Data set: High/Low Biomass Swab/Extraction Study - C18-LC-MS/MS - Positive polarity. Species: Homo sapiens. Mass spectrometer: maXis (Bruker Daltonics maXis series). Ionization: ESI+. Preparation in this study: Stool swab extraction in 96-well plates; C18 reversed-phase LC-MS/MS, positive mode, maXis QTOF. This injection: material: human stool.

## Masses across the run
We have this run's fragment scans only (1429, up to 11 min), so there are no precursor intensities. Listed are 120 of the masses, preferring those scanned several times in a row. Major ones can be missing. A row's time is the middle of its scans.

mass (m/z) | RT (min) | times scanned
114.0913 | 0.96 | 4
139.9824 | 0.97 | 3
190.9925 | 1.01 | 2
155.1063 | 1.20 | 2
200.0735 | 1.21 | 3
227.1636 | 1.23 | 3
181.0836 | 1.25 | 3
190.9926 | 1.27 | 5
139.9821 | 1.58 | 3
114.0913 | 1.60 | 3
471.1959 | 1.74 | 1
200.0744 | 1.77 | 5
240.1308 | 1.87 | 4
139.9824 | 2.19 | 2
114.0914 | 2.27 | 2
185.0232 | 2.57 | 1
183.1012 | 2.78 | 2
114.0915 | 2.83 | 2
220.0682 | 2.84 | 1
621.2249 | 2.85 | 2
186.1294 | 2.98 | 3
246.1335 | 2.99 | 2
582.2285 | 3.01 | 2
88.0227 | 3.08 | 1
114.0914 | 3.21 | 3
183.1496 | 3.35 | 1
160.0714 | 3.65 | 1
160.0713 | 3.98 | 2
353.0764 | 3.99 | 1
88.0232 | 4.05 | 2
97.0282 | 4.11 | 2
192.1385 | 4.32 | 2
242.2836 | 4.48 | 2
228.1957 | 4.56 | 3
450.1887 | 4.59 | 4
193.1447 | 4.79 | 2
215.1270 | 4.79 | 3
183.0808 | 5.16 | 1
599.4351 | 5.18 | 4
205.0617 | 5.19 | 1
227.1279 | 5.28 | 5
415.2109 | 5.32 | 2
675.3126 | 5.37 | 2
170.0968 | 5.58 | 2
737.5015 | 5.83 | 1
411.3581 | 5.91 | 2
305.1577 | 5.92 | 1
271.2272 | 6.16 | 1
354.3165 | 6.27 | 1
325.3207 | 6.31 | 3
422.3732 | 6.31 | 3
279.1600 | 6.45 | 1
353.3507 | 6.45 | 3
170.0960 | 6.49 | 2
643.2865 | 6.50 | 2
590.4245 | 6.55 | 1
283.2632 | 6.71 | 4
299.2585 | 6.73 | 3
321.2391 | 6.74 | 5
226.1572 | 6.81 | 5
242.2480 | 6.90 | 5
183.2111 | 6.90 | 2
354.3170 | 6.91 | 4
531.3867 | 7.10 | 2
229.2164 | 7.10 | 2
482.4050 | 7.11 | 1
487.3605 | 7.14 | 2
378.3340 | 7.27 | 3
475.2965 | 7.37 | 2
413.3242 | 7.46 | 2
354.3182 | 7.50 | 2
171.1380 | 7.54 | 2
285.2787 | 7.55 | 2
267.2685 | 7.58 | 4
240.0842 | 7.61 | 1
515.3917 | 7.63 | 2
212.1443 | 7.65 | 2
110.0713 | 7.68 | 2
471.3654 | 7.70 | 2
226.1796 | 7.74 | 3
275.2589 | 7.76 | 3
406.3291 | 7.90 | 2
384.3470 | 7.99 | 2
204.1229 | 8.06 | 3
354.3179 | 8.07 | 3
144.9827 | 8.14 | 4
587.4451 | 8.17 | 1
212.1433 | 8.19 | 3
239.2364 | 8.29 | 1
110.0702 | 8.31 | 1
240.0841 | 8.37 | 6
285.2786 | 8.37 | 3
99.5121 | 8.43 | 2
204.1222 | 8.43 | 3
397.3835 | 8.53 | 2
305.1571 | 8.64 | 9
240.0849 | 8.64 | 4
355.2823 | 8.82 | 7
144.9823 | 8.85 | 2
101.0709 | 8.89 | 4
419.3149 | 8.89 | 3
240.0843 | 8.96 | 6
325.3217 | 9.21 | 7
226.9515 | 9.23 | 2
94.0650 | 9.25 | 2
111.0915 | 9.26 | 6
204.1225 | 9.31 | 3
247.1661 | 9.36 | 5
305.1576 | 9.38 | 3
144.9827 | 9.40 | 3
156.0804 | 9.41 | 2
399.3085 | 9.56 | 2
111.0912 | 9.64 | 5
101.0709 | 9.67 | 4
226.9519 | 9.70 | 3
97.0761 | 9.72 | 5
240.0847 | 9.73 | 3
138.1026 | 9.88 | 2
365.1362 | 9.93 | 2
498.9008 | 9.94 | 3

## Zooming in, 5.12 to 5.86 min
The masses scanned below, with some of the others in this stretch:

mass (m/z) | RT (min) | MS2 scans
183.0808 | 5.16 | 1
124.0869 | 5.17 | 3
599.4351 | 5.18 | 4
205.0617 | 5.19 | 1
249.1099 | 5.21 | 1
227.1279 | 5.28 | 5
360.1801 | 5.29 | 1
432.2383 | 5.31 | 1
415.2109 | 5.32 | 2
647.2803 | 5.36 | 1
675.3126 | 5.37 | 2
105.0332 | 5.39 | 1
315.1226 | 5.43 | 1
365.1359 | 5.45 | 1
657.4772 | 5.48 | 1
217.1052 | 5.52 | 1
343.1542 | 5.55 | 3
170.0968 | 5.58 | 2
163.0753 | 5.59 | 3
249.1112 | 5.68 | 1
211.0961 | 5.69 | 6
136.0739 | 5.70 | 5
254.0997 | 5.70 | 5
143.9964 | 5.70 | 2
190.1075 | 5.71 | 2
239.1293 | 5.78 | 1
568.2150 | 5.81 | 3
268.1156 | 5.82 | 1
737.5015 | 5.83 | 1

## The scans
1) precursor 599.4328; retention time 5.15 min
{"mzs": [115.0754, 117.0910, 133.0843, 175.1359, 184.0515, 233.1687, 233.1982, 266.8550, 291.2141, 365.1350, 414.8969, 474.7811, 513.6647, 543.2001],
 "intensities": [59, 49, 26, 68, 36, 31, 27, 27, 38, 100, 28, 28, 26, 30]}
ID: Best ion formula, uncertain: C30H63O11+. A better scan would help confirm this. Much of the strong signal is not assigned to this ion.

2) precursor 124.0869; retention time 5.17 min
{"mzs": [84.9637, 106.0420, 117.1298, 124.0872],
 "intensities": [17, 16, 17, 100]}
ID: Best ion formula, uncertain: C6H10N3+. A better scan would help confirm this.

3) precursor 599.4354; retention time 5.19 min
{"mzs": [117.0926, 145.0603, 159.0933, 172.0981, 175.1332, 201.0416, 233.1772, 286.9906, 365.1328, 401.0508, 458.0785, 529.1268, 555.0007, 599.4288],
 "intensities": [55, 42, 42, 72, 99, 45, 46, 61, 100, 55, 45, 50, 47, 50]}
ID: Best ion formula, uncertain: C30H63O11+. A better scan would help confirm this. Much of the strong signal is not assigned to this ion.

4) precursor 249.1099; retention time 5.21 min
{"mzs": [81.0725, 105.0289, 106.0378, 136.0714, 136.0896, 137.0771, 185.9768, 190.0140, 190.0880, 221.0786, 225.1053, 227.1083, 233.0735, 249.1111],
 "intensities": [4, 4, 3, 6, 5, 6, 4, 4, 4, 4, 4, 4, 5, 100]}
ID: Best ion formula, uncertain: C12H18NaO4+. A better scan would help confirm this.

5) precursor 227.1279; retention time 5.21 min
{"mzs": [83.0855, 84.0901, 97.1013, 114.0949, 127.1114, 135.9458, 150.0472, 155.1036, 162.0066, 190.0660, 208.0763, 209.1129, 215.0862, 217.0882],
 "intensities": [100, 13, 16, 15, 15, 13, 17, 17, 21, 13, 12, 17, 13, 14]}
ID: Best ion formula, uncertain: C12H19O4+. Much of the strong signal is not assigned to this ion.

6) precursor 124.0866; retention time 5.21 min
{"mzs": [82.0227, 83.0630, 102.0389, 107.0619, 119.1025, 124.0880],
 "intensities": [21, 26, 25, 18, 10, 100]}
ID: Best ion formula, uncertain: C6H10N3+. A better scan would help confirm this.

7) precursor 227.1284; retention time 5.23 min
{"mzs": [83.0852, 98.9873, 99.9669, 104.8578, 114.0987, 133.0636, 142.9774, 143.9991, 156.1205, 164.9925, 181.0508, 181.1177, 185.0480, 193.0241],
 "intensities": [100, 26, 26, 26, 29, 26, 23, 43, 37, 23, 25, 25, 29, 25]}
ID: Best ion formula, uncertain: C12H19O4+. Much of the strong signal is not assigned to this ion.

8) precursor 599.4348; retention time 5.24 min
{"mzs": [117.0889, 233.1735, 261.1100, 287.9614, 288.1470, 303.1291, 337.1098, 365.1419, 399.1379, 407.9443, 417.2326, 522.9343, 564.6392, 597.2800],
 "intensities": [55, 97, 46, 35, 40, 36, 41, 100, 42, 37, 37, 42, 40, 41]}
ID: Best ion formula, uncertain: C30H63O11+. A better scan would help confirm this. Much of the strong signal is not assigned to this ion.

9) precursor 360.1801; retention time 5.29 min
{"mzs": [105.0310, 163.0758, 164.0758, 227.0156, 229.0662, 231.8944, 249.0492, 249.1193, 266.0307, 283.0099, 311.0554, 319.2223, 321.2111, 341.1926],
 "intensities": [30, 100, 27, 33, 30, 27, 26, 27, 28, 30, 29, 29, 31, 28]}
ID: Best ion formula, uncertain: C20H26NO5+. A better scan would help confirm this. Much of the strong signal is not assigned to this ion.

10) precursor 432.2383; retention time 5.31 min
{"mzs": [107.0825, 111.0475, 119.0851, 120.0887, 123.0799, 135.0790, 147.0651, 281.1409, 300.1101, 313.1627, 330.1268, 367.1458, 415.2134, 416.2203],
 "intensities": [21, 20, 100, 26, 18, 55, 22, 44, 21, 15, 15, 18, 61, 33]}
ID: Best ion formula, uncertain: C24H34NO6+.
Fragment ions: 415.2134 = C24H31O6+ (NH3 lost); 313.1627 = C16H25O6+; 147.0651 = C6H11O4+; 135.0790 = C9H11O+; 123.0799 = C8H11O+; 119.0851 = C9H11+

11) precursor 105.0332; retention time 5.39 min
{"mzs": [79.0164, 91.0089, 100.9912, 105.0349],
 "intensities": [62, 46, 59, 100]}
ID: Best ion formula, uncertain: C7H5O+. Possibly formed in the source.

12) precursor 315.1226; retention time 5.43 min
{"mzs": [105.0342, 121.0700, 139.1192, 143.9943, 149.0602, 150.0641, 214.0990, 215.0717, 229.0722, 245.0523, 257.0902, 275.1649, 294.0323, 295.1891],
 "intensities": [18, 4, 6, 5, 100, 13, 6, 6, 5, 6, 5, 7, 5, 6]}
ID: Likely formula C18H18O5 ([M+H]+, ion C18H19O5+). A better scan would help confirm this.
Ranked candidates for C18H18O5 [M+H]+: Diethylene glycol dibenzoate, O=C(OCCOCCOC(=O)c1ccccc1)c1ccccc1: 0.30; none of these: 0.70
Fragment ions: 215.0717 = C13H11O3+; 149.0602 = C9H9O2+; 105.0342 = C7H5O+

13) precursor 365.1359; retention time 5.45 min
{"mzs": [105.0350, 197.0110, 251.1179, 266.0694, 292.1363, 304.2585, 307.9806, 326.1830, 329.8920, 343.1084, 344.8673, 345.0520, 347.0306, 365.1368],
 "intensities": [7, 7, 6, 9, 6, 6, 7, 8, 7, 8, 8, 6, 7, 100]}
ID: Best ion formula, uncertain: C20H22NaO5+. Another ion of the same compound would help confirm this.

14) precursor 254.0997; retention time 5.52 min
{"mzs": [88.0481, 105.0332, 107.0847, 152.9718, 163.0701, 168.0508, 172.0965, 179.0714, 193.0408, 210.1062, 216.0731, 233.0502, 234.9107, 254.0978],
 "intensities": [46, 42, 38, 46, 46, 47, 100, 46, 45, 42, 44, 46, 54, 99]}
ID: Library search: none. No confident formula.

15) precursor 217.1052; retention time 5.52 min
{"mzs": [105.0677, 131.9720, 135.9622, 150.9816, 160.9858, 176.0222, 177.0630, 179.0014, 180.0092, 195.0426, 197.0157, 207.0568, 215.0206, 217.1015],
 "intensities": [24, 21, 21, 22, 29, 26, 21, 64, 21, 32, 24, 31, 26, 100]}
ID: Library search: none. No confident formula.

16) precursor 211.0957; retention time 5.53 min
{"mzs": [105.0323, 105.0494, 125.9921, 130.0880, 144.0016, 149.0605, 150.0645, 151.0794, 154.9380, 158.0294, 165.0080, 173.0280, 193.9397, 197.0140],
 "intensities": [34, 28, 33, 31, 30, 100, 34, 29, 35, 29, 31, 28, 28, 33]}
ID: Best ion formula, uncertain: C11H15O4+. A better scan would help confirm this. Much of the strong signal is not assigned to this ion.

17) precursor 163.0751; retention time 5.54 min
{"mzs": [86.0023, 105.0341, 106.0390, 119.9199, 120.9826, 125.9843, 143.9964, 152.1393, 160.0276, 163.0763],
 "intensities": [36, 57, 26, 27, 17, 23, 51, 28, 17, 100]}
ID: Best ion formula, uncertain: C10H11O2+. A better scan would help confirm this.

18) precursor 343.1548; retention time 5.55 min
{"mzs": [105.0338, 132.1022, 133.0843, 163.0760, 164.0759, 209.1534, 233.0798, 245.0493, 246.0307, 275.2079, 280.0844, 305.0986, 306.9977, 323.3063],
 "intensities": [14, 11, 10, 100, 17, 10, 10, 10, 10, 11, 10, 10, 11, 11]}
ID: Likely Di(propylene glycol) dibenzoate, CC(COCC(C)OC(=O)c1ccccc1)OC(=O)c1ccccc1 or a close isomer (C20H22O5, [M+H]+).
Ranked candidates for C20H22O5 [M+H]+: Di(propylene glycol) dibenzoate, CC(COCC(C)OC(=O)c1ccccc1)OC(=O)c1ccccc1: 0.43; 3-(2-benzoyloxypropoxy)propyl benzoate, CC(COCCCOC(=O)c1ccccc1)OC(=O)c1ccccc1: 0.03; none of these: 0.54
Fragment ions: 233.0798 = C13H13O4+; 163.0760 = C10H11O2+; 105.0338 = C7H5O+

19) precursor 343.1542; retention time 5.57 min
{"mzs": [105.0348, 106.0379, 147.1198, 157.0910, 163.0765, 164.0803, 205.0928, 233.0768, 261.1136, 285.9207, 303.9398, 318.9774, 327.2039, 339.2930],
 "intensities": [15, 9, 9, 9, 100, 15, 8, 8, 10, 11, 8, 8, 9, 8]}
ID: [M+H]+ of C20H22O5; best candidate, uncertain: Di(propylene glycol) dibenzoate, CC(COCC(C)OC(=O)c1ccccc1)OC(=O)c1ccccc1.
Ranked candidates for C20H22O5 [M+H]+: Di(propylene glycol) dibenzoate, CC(COCC(C)OC(=O)c1ccccc1)OC(=O)c1ccccc1: 0.63; 2-(2-benzoyloxypropoxy)propyl benzoate, CC(COC(=O)c1ccccc1)OCC(C)OC(=O)c1ccccc1: 0.04; none of these: 0.33
Fragment ions: 261.1136 = C15H17O4+ (C5H6O lost); 163.0765 = C10H11O2+; 105.0348 = C7H5O+

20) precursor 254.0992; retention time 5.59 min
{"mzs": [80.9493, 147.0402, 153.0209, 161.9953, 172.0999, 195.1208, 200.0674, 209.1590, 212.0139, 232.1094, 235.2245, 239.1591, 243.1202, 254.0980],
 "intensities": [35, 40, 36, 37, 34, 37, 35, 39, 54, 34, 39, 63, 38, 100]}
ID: Best ion formula, uncertain: C10H17NNaO5+. A better scan would help confirm this. Much of the strong signal is not assigned to this ion.

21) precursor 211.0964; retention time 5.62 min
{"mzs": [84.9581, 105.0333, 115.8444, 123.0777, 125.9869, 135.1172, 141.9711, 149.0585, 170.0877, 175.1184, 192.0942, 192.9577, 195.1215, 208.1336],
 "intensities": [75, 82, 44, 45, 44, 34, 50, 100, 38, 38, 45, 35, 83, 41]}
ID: Best ion formula, uncertain: C11H15O4+. A better scan would help confirm this. Much of the strong signal is not assigned to this ion.

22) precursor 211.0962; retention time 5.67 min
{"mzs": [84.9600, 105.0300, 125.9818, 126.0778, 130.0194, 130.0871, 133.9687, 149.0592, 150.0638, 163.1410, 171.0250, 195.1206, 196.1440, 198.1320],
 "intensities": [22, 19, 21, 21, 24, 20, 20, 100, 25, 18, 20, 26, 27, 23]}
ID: Composition C11H15O4+; not identified further. A better scan would help confirm this. Much of the strong signal is not assigned to this ion.

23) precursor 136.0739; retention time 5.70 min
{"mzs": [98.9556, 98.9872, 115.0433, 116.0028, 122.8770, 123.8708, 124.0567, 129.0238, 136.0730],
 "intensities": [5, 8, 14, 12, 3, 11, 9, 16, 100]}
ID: Best ion formula, uncertain: C6H11NNaO+. Another ion of the same compound would help confirm this.

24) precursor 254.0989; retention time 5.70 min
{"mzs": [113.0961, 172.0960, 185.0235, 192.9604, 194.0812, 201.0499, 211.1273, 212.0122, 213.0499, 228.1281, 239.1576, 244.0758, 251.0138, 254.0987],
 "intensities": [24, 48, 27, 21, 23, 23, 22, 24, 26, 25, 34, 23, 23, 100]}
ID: Best ion formula, uncertain: C10H17NNaO5+. A better scan would help confirm this. Much of the strong signal is not assigned to this ion.

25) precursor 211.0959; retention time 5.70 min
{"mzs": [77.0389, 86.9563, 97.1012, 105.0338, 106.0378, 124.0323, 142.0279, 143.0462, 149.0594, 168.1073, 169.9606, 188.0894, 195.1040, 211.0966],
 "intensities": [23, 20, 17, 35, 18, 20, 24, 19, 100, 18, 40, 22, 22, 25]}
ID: Composition C11H15O4+; not identified further. A better scan would help confirm this. Much of the strong signal is not assigned to this ion.

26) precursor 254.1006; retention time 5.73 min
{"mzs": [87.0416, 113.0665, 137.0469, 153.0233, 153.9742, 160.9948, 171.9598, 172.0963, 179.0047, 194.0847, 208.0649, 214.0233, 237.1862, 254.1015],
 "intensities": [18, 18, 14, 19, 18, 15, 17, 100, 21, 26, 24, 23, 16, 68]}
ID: Best ion formula, uncertain: C10H17NNaO5+. A better scan would help confirm this. Much of the strong signal is not assigned to this ion.

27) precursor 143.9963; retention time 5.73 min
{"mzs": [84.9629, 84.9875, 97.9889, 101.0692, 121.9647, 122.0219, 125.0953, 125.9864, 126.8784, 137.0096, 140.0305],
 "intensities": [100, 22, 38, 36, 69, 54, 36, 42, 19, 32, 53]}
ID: Reads as inorganic or metal-containing ion. A better scan would help confirm this.

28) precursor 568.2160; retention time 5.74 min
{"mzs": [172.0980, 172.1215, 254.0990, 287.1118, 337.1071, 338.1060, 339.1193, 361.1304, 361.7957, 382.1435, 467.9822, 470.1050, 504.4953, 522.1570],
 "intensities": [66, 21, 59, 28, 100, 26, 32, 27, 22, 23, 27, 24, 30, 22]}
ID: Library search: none. Candidate ion formulas, none certain: C28H35NNaO10+, score 0.11.

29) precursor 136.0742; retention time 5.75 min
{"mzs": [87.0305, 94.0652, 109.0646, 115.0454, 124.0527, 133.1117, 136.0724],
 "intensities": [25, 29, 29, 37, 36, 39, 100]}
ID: Best ion formula, uncertain: C6H11NNaO+. Another ion of the same compound would help confirm this. Much of the strong signal is not assigned to this ion.

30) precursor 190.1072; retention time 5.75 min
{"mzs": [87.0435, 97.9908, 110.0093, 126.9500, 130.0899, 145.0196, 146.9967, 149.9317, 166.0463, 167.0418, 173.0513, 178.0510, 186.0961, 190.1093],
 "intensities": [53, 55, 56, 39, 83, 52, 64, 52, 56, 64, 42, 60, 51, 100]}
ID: Best ion formula, uncertain: C8H16NO4+. A better scan would help confirm this. Much of the strong signal is not assigned to this ion.

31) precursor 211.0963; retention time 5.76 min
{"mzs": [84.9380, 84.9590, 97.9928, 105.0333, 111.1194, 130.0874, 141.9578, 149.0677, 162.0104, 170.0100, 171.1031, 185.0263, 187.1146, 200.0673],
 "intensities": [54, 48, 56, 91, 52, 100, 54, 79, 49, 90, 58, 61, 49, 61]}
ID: Best ion formula, uncertain: C11H15O4+. A better scan would help confirm this. Much of the strong signal is not assigned to this ion.

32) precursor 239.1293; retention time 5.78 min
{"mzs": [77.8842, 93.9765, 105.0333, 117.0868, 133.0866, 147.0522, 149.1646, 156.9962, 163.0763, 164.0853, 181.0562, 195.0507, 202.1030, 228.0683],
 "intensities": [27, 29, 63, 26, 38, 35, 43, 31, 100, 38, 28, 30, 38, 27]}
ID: Composition C13H19O4+; not identified further. A better scan would help confirm this. Much of the strong signal is not assigned to this ion.

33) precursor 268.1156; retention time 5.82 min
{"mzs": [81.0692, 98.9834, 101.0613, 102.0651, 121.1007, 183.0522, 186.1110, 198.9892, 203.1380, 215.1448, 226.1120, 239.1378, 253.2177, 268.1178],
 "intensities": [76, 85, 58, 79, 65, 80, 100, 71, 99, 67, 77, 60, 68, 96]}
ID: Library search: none. No confident formula. By mass alone: 102.0651 C3H8N3O+, 101.0613 C5H9O2+.

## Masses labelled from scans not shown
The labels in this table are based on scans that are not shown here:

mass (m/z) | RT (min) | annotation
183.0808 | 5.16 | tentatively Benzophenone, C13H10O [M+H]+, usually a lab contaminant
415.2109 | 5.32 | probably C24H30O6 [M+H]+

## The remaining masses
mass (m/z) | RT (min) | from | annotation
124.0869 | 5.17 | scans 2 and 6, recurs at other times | tentatively C6H10N3+ (perhaps background, or a peak's tail)
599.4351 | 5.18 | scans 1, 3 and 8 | tentatively C30H63O11+ (the spectrum may be mixed)
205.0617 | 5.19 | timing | probably [M+Na]+ of the molecule that gives 183.0808 (tentatively Benzophenone), usually a lab contaminant
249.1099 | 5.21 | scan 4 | tentatively C12H18NaO4+
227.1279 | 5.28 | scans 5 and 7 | tentatively C12H19O4+ (the spectrum may be mixed)
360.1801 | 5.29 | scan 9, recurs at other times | tentatively C20H26NO5+ (the spectrum may be mixed) (perhaps background, or a peak's tail)
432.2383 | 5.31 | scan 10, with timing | probably [M+NH4]+ of the molecule that gives 415.2109 (C24H30O6)
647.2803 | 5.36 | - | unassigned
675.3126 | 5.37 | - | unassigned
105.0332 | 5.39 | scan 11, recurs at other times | tentatively C7H5O+ (perhaps background, or a peak's tail)
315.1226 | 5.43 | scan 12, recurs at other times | probably C18H18O5 [M+H]+ (perhaps background, or a peak's tail)
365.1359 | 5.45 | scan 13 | tentatively C20H22NaO5+
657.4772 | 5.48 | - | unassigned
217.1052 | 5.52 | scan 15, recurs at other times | unassigned (perhaps background, or a peak's tail)
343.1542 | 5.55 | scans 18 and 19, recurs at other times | likely Di(propylene glycol) dibenzoate or an isomer, C20H22O5 [M+H]+, usually a lab contaminant (perhaps background, or a peak's tail)
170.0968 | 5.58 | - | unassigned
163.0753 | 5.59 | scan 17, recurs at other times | tentatively C10H11O2+ (perhaps background, or a peak's tail)
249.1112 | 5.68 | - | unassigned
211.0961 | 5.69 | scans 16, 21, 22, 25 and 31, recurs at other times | tentatively C11H15O4+ (the spectrum may be mixed) (perhaps background, or a peak's tail)
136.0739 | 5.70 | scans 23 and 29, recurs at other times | tentatively C6H11NNaO+ (perhaps background, or a peak's tail)
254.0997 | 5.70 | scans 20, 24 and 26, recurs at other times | tentatively C10H17NNaO5+ (the spectrum may be mixed) (perhaps background, or a peak's tail)
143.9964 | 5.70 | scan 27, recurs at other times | probably an inorganic or metal-containing ion (perhaps background, or a peak's tail)
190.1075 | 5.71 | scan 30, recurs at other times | tentatively C8H16NO4+ (the spectrum may be mixed) (perhaps background, or a peak's tail)
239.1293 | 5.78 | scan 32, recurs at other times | probably C13H19O4+ (the spectrum may be mixed) (perhaps background, or a peak's tail)
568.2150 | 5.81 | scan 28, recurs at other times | unassigned (perhaps background, or a peak's tail)
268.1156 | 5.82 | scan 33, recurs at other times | unassigned (perhaps background, or a peak's tail)
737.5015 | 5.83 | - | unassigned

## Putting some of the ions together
- At 5.16 min, 2 masses probably come from one molecule, tentatively Benzophenone (C13H10O), usually a lab contaminant: 183.0808 [M+H]+ and 205.0617 [M+Na]+.
- At 5.32 min, 2 masses probably come from one molecule, C24H30O6: 415.2109 [M+H]+ and 432.2383 [M+NH4]+.